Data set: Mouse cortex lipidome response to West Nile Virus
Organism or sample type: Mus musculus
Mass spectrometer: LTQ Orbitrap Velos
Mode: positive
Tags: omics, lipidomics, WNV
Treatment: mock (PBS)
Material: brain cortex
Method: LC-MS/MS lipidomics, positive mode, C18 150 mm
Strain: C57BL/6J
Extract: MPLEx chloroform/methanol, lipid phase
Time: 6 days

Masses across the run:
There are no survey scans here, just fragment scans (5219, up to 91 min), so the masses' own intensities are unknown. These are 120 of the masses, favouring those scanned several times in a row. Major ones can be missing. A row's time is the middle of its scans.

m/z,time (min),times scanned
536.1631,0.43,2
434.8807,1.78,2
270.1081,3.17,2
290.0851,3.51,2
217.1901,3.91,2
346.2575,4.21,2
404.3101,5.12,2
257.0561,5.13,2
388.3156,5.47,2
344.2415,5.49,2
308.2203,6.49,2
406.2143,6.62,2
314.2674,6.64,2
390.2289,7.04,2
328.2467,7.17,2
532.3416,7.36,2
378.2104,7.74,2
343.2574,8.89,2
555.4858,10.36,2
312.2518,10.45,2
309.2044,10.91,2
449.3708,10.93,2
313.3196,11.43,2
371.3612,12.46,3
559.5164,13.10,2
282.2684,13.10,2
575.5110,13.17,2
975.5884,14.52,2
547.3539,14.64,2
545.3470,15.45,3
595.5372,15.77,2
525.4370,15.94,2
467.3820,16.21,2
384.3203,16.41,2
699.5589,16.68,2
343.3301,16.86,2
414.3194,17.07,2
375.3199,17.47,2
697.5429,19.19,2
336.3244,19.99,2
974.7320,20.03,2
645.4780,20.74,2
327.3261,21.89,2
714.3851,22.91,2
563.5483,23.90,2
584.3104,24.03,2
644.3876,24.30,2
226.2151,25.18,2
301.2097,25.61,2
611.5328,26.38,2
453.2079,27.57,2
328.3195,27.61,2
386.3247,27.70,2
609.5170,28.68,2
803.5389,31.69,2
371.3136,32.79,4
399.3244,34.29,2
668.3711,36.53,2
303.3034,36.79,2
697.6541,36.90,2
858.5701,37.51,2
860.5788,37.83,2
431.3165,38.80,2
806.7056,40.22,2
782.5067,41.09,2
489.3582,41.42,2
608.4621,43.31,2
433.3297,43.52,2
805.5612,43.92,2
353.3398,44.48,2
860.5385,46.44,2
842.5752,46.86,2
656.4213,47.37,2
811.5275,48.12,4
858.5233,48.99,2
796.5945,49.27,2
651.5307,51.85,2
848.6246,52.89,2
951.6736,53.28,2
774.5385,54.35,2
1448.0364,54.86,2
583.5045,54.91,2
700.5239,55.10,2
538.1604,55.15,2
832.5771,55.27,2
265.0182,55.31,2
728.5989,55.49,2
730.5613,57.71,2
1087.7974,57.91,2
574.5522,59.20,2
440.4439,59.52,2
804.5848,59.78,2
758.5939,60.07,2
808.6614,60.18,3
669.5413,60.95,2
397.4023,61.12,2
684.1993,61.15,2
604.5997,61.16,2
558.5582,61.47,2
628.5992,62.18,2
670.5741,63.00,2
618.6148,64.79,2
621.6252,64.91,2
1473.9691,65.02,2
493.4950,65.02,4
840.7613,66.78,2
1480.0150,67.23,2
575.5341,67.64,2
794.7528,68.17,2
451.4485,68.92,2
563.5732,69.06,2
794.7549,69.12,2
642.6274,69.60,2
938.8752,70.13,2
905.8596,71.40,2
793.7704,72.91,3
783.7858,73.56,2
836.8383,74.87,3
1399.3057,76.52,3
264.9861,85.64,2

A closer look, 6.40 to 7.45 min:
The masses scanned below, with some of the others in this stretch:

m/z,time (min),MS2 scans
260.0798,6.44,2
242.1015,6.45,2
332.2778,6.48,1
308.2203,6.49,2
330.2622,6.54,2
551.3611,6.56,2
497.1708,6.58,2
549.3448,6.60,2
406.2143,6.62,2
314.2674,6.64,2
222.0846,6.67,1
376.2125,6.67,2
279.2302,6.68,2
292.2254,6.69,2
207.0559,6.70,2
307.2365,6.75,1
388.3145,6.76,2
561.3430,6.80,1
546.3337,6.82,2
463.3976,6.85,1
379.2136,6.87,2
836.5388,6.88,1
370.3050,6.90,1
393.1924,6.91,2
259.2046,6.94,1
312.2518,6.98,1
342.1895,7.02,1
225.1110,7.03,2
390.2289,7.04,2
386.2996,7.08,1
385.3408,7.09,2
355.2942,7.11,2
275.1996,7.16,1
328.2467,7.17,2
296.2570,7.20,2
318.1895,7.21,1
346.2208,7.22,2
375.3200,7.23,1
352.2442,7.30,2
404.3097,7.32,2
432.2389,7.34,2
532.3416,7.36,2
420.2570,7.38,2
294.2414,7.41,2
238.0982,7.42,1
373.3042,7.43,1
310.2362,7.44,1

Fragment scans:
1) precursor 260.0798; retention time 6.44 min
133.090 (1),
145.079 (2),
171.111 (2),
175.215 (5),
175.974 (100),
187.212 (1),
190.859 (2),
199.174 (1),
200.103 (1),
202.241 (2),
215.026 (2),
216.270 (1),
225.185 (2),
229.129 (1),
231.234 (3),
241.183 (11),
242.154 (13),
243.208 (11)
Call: The ion is C13H16ClNNaO+. This ion alone may not settle the call. Much of the strong signal is not assigned to this ion.

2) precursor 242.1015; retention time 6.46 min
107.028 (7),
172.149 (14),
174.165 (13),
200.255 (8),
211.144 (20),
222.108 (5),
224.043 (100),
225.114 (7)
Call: Ion formula probably C11H16NO5+. A better scan would help confirm this. Much of the strong signal is not assigned to this ion.

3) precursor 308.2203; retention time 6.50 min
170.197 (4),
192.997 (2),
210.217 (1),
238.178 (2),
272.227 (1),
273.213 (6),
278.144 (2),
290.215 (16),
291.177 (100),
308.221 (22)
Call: Ion formula probably C18H30NO3+. A better scan would help confirm this. Much of the strong signal is not assigned to this ion.

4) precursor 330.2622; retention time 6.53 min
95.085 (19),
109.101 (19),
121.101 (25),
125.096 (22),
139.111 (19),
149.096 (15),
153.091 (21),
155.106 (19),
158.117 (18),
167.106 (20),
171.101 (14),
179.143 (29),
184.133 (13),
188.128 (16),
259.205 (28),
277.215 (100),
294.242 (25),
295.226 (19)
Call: The ion is C18H36NO4+.
Peaks: 95.085 = C7H11+; 109.101 = C8H13+; 121.101 = C9H13+; 125.096 = C8H13O+; 139.111 = C9H15O+; 149.096 = C10H13O+; 153.091 = C9H13O2+; 155.106 = C9H15O2+; 158.117 = C8H16NO2+; 167.106 = C10H15O2+; 171.101 = C9H15O3+; 179.143 = C12H19O+; 184.133 = C10H18NO2+; 188.128 = C9H18NO3+; 259.205 = C18H27O+; 277.215 = C18H29O2+ (loss of 2 H2O + NH3); 294.242 = C18H32NO2+ (loss of 2 H2O); 295.226 = C18H31O3+ (loss of H2O + NH3)

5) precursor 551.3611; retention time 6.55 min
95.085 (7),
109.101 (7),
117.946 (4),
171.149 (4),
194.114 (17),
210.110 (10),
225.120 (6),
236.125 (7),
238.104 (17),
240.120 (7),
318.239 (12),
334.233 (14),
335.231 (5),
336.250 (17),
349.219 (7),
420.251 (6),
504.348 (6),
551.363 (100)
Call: Fragments with one fitting formula: 171.149 C9H19N2O+, 109.101 C8H13+, 95.085 C7H11+. No formula scored well. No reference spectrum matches.

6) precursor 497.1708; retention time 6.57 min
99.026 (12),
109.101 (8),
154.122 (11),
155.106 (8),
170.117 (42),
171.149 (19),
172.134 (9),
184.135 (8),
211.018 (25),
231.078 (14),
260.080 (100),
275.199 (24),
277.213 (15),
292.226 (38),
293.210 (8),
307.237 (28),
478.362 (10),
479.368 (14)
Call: Likely Ketamine, CNC1(c2ccccc2Cl)CCCCC1=O (C13H16ClNO, [2M+Na]+). This ion alone may not settle the call.
Peaks: 109.101 = C8H13+; 154.122 = C9H16NO+; 155.106 = C9H15O2+; 170.117 = C9H16NO2+; 171.149 = C9H19N2O+; 231.078 = C15H12NaO+; 260.080 = C13H16ClNNaO+; 275.199 = C18H27O2+; 292.226 = C18H30NO2+; 307.237 = C18H31N2O2+

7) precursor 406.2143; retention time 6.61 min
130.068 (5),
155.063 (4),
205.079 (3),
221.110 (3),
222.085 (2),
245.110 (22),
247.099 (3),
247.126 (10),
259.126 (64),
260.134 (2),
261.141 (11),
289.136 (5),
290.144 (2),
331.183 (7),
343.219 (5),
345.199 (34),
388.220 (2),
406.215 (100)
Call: Ion formula probably C21H32N3O3S+.
Peaks: 130.068 = C6H12NS+; 155.063 = C7H11N2S+; 205.079 = C11H13N2S+; 245.110 = C14H17N2S+; 247.126 = C14H19N2S+; 259.126 = C15H19N2S+; 261.141 = C15H21N2S+; 289.136 = C16H21N2OS+; 331.183 = C19H27N2OS+ (loss of C2H5NO2); 345.199 = C20H29N2OS+ (loss of CH3NO2); 406.215 = C21H32N3O3S+ precursor

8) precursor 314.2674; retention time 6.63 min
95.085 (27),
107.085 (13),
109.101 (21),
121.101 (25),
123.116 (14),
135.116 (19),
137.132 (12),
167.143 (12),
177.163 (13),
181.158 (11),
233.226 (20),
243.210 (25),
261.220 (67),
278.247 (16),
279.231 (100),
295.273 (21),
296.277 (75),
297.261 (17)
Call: Tentatively the lipid FA 18:2;O (C18H32O3, [M+NH4]+).
Peaks: 95.085 = C7H11+; 107.085 = C8H11+; 109.101 = C8H13+; 121.101 = C9H13+; 123.116 = C9H15+; 135.116 = C10H15+; 137.132 = C10H17+; 167.143 = C11H19O+; 181.158 = C12H21O+; 233.226 = C17H29+; 243.210 = C18H27+; 261.220 = C18H29O+ (loss of 2 H2O + NH3); 278.247 = C18H32NO+ (loss of 2 H2O); 279.231 = C18H31O2+ (loss of H2O + NH3)

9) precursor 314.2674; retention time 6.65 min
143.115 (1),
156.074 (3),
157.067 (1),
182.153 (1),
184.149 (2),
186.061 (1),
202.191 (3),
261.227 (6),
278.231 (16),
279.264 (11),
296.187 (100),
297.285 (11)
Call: Ion formula probably C18H36NO3+. Much of the strong signal is not assigned to this ion.

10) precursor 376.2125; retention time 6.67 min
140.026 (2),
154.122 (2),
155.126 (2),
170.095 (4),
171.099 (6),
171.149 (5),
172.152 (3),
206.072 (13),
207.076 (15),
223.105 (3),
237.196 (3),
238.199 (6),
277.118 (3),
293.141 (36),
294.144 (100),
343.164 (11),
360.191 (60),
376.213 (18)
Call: Ion formula probably C21H31ClN3O+. A better scan would help confirm this. Much of the strong signal is not assigned to this ion.

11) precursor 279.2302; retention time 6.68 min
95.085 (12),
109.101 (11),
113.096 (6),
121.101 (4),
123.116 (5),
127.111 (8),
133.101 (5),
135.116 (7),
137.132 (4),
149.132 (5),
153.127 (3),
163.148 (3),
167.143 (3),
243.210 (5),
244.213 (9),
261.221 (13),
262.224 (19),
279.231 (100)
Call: The ion is C18H31O2+. Possibly formed in the source.
Peaks: 95.085 = C7H11+; 109.101 = C8H13+; 113.096 = C7H13O+; 121.101 = C9H13+; 123.116 = C9H15+; 127.111 = C8H15O+; 133.101 = C10H13+; 135.116 = C10H15+; 137.132 = C10H17+; 149.132 = C11H17+; 153.127 = C10H17O+; 163.148 = C12H19+; 167.143 = C11H19O+; 243.210 = C18H27+ (loss of 2 H2O); 261.221 = C18H29O+ (loss of H2O); 279.231 = C18H31O2+ precursor

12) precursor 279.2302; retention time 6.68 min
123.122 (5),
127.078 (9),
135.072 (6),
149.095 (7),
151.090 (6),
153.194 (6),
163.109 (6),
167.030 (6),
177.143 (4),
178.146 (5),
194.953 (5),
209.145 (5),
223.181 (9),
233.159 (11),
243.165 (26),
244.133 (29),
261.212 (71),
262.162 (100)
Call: The ion is C18H31O2+. A better scan would help confirm this. Much of the strong signal is not assigned to this ion.

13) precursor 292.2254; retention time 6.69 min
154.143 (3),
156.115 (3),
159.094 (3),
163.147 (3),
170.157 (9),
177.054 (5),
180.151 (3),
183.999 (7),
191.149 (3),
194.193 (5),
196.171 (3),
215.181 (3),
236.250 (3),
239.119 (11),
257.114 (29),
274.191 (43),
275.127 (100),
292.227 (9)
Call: Ion formula probably C18H30NO2+. Much of the strong signal is not assigned to this ion.

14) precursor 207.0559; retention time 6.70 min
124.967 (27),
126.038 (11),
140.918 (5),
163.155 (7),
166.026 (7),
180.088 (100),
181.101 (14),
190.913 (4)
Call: The ion is C12H12ClO+. A better scan would help confirm this. Much of the strong signal is not assigned to this ion.

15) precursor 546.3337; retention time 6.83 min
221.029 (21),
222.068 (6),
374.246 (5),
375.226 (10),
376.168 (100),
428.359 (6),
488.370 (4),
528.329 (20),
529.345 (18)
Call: Tentative formulas, best first: C30H48N3O4S+, score 0.14. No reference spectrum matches.

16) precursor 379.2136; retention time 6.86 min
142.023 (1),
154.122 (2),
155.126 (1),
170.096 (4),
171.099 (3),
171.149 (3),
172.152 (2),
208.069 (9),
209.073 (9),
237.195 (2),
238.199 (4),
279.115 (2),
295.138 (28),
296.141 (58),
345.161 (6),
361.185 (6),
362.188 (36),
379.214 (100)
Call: Mass differences fit NH3 to 362.188. Fragments with one fitting formula: 171.149 C9H19N2O+, 170.096 C12H12N+. Tentative formulas, best first: C19H31N4O2S+, score 0.26. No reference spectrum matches.

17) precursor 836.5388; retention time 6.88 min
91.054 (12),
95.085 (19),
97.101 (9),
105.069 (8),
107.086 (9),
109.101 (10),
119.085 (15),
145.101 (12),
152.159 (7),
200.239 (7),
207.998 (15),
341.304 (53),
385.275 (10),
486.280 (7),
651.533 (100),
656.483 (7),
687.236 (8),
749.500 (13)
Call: Level 3: PS 40:6 | C46H78NO10P | [M+H]+.
Peaks: 91.054 = C7H7+; 95.085 = C7H11+; 97.101 = C7H13+; 105.069 = C8H9+; 107.086 = C8H11+; 109.101 = C8H13+; 119.085 = C9H11+; 145.101 = C11H13+; 341.304 = C21H41O3+; 486.280 = C21H45NO9P+; 656.483 = C33H71NO9P+

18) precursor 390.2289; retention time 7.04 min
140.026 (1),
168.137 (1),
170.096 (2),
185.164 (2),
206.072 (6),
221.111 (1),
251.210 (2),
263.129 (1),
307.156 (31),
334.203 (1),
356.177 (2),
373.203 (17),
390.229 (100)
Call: Mass differences fit NH3 to 373.203. Tentative formulas, best first: C22H33ClN3O+, score 0.69; C21H33N3O2P+, score 0.12. If right, neutral C22H32ClN3O, [M+H]+. Assuming C22H33ClN3O+: fragment formulas: 373.203 C22H30ClN2O+, 307.156 C17H24ClN2O+, 263.129 C15H20ClN2+, 251.210 C15H27N2O+, 206.072 C12H13ClN+, 185.164 C10H21N2O+, 170.096 C12H12N+, 140.026 C7H7ClN+. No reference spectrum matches.

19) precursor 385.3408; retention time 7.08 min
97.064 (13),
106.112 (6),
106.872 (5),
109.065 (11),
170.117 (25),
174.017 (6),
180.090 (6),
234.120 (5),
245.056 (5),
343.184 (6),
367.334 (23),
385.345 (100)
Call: Fragments with one fitting formula: 109.065 C7H9O+, 97.064 C6H9O+. No formula scored well. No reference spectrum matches.

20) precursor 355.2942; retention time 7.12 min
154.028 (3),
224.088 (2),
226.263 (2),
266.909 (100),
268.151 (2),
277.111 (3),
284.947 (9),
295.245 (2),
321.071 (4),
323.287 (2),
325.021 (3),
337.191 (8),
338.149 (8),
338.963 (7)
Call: Ion formula probably C20H39N2O3+. A better scan would help confirm this.

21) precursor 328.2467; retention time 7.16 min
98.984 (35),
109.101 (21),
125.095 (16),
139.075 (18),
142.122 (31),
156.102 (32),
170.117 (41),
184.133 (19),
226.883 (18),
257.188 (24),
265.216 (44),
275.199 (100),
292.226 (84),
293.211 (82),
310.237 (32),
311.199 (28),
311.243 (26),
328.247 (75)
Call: The ion is C18H34NO4+.
Peaks: 109.101 = C8H13+; 139.075 = C8H11O2+; 142.122 = C8H16NO+; 156.102 = C8H14NO2+; 170.117 = C9H16NO2+; 184.133 = C10H18NO2+; 265.216 = C17H29O2+ (loss of CH5NO2); 275.199 = C18H27O2+ (loss of 2 H2O + NH3); 292.226 = C18H30NO2+ (loss of 2 H2O); 293.211 = C18H29O3+ (loss of H2O + NH3); 310.237 = C18H32NO3+ (loss of H2O); 328.247 = C18H34NO4+ precursor

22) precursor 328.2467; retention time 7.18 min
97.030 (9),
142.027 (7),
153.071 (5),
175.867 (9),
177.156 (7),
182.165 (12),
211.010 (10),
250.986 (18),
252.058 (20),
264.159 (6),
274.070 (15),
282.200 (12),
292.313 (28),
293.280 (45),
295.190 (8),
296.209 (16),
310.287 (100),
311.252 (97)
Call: The ion is C18H34NO4+. A better scan would help confirm this. Much of the strong signal is not assigned to this ion.

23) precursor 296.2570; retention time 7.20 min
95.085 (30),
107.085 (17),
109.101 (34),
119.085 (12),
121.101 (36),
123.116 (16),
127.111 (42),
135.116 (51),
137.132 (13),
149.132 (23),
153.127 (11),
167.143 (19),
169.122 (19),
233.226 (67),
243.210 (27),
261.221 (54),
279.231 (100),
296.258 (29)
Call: The ion is C18H34NO2+.
Peaks: 95.085 = C7H11+; 107.085 = C8H11+; 109.101 = C8H13+; 119.085 = C9H11+; 121.101 = C9H13+; 123.116 = C9H15+; 127.111 = C8H15O+; 135.116 = C10H15+; 137.132 = C10H17+; 149.132 = C11H17+; 153.127 = C10H17O+; 167.143 = C11H19O+; 169.122 = C10H17O2+; 233.226 = C17H29+ (loss of CH5NO2); 243.210 = C18H27+ (loss of 2 H2O + NH3); 261.221 = C18H29O+ (loss of H2O + NH3); 279.231 = C18H31O2+ (loss of NH3); 296.258 = C18H34NO2+ precursor

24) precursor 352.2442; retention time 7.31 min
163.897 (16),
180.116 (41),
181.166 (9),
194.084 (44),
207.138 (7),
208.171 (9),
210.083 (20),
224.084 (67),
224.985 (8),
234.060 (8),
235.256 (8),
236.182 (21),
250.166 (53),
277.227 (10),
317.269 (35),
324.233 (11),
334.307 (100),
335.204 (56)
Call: The ion is C18H35NNaO4+. A better scan would help confirm this.

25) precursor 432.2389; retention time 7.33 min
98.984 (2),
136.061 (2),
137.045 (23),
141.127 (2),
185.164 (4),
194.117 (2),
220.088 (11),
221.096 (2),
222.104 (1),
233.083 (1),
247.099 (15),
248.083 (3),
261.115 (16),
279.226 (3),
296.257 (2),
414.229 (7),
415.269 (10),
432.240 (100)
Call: Mass differences fit H2O to 414.229. Fragments with one fitting formula: 141.127 C9H17O+, 137.045 C5H5N4O+, 136.061 C5H6N5+. No formula scored well. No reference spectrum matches.

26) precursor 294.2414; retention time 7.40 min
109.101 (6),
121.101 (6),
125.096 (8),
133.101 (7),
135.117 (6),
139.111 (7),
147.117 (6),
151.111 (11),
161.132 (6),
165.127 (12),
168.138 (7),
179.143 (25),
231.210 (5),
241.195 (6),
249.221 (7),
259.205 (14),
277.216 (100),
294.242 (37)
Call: The ion is C18H32NO2+.
Peaks: 109.101 = C8H13+; 121.101 = C9H13+; 125.096 = C8H13O+; 133.101 = C10H13+; 135.117 = C10H15+; 139.111 = C9H15O+; 147.117 = C11H15+; 151.111 = C10H15O+; 161.132 = C12H17+; 165.127 = C11H17O+; 168.138 = C10H18NO+; 179.143 = C12H19O+; 231.210 = C17H27+ (loss of CH5NO2); 241.195 = C18H25+ (loss of 2 H2O + NH3); 249.221 = C17H29O+ (loss of CH3NO); 259.205 = C18H27O+ (loss of H2O + NH3); 277.216 = C18H29O2+ (loss of NH3); 294.242 = C18H32NO2+ precursor

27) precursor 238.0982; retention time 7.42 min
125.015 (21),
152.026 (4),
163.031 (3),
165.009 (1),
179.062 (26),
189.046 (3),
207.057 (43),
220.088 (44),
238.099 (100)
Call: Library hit: Ketamine; C13H16ClNO; [M+H]+; CNC1(c2ccccc2Cl)CCCCC1=O. Isomers are not excluded.
Peaks: 125.015 = C7H6Cl+ chlorobenzyl; 152.026 = C8H7ClN+ (loss of C5H10O); 163.031 = C10H8Cl+ (loss of C3H9NO); 179.062 = C11H12Cl+ (loss of C2H5NO); 189.046 = C12H10Cl+; 207.057 = C12H12ClO+ (loss of CH5N); 220.088 = C13H15ClN+ (loss of H2O); 238.099 = C13H17ClNO+ precursor

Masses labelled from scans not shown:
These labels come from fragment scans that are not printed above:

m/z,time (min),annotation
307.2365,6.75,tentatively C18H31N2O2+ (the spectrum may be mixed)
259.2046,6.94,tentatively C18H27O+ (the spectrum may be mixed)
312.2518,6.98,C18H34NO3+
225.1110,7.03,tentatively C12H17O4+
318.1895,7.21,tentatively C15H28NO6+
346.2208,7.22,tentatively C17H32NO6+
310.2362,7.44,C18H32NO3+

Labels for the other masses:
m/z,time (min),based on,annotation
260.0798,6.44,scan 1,probably C13H16ClNNaO+ (the spectrum may be mixed)
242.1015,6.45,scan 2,tentatively C11H16NO5+ (the spectrum may be mixed)
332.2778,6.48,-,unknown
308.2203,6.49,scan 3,tentatively C18H30NO3+ (the spectrum may be mixed)
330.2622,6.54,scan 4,C18H36NO4+
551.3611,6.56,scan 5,unknown
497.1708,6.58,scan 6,"likely Ketamine, C13H16ClNO [2M+Na]+"
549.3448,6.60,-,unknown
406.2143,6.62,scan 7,tentatively C21H32N3O3S+
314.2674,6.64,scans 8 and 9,"tentatively FA 18:2;O, C18H32O3 [M+NH4]+"
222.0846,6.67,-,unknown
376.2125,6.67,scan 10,tentatively C21H31ClN3O+ (the spectrum may be mixed)
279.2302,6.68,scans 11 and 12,C18H31O2+
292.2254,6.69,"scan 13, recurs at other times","tentatively C18H30NO2+ (the spectrum may be mixed) (perhaps background, or a peak's tail)"
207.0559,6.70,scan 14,probably C12H12ClO+ (the spectrum may be mixed)
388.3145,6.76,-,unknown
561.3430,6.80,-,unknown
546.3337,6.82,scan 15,unknown
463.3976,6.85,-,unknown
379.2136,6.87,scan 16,unknown
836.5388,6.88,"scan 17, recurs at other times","PS 40:6, C46H78NO10P [M+H]+ (perhaps background, or a peak's tail)"
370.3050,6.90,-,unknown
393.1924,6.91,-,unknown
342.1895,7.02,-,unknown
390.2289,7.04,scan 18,unknown
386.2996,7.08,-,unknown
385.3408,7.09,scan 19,unknown
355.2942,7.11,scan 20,tentatively C20H39N2O3+
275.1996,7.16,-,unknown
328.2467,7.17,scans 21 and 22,C18H34NO4+
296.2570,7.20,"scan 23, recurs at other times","C18H34NO2+ (perhaps background, or a peak's tail)"
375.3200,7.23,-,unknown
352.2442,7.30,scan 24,probably C18H35NNaO4+
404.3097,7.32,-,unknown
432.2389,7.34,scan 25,unknown
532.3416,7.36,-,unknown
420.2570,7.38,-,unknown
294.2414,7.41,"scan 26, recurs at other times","C18H32NO2+ (perhaps background, or a peak's tail)"
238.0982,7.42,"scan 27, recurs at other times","putatively Ketamine, C13H16ClNO [M+H]+ (perhaps background, or a peak's tail)"
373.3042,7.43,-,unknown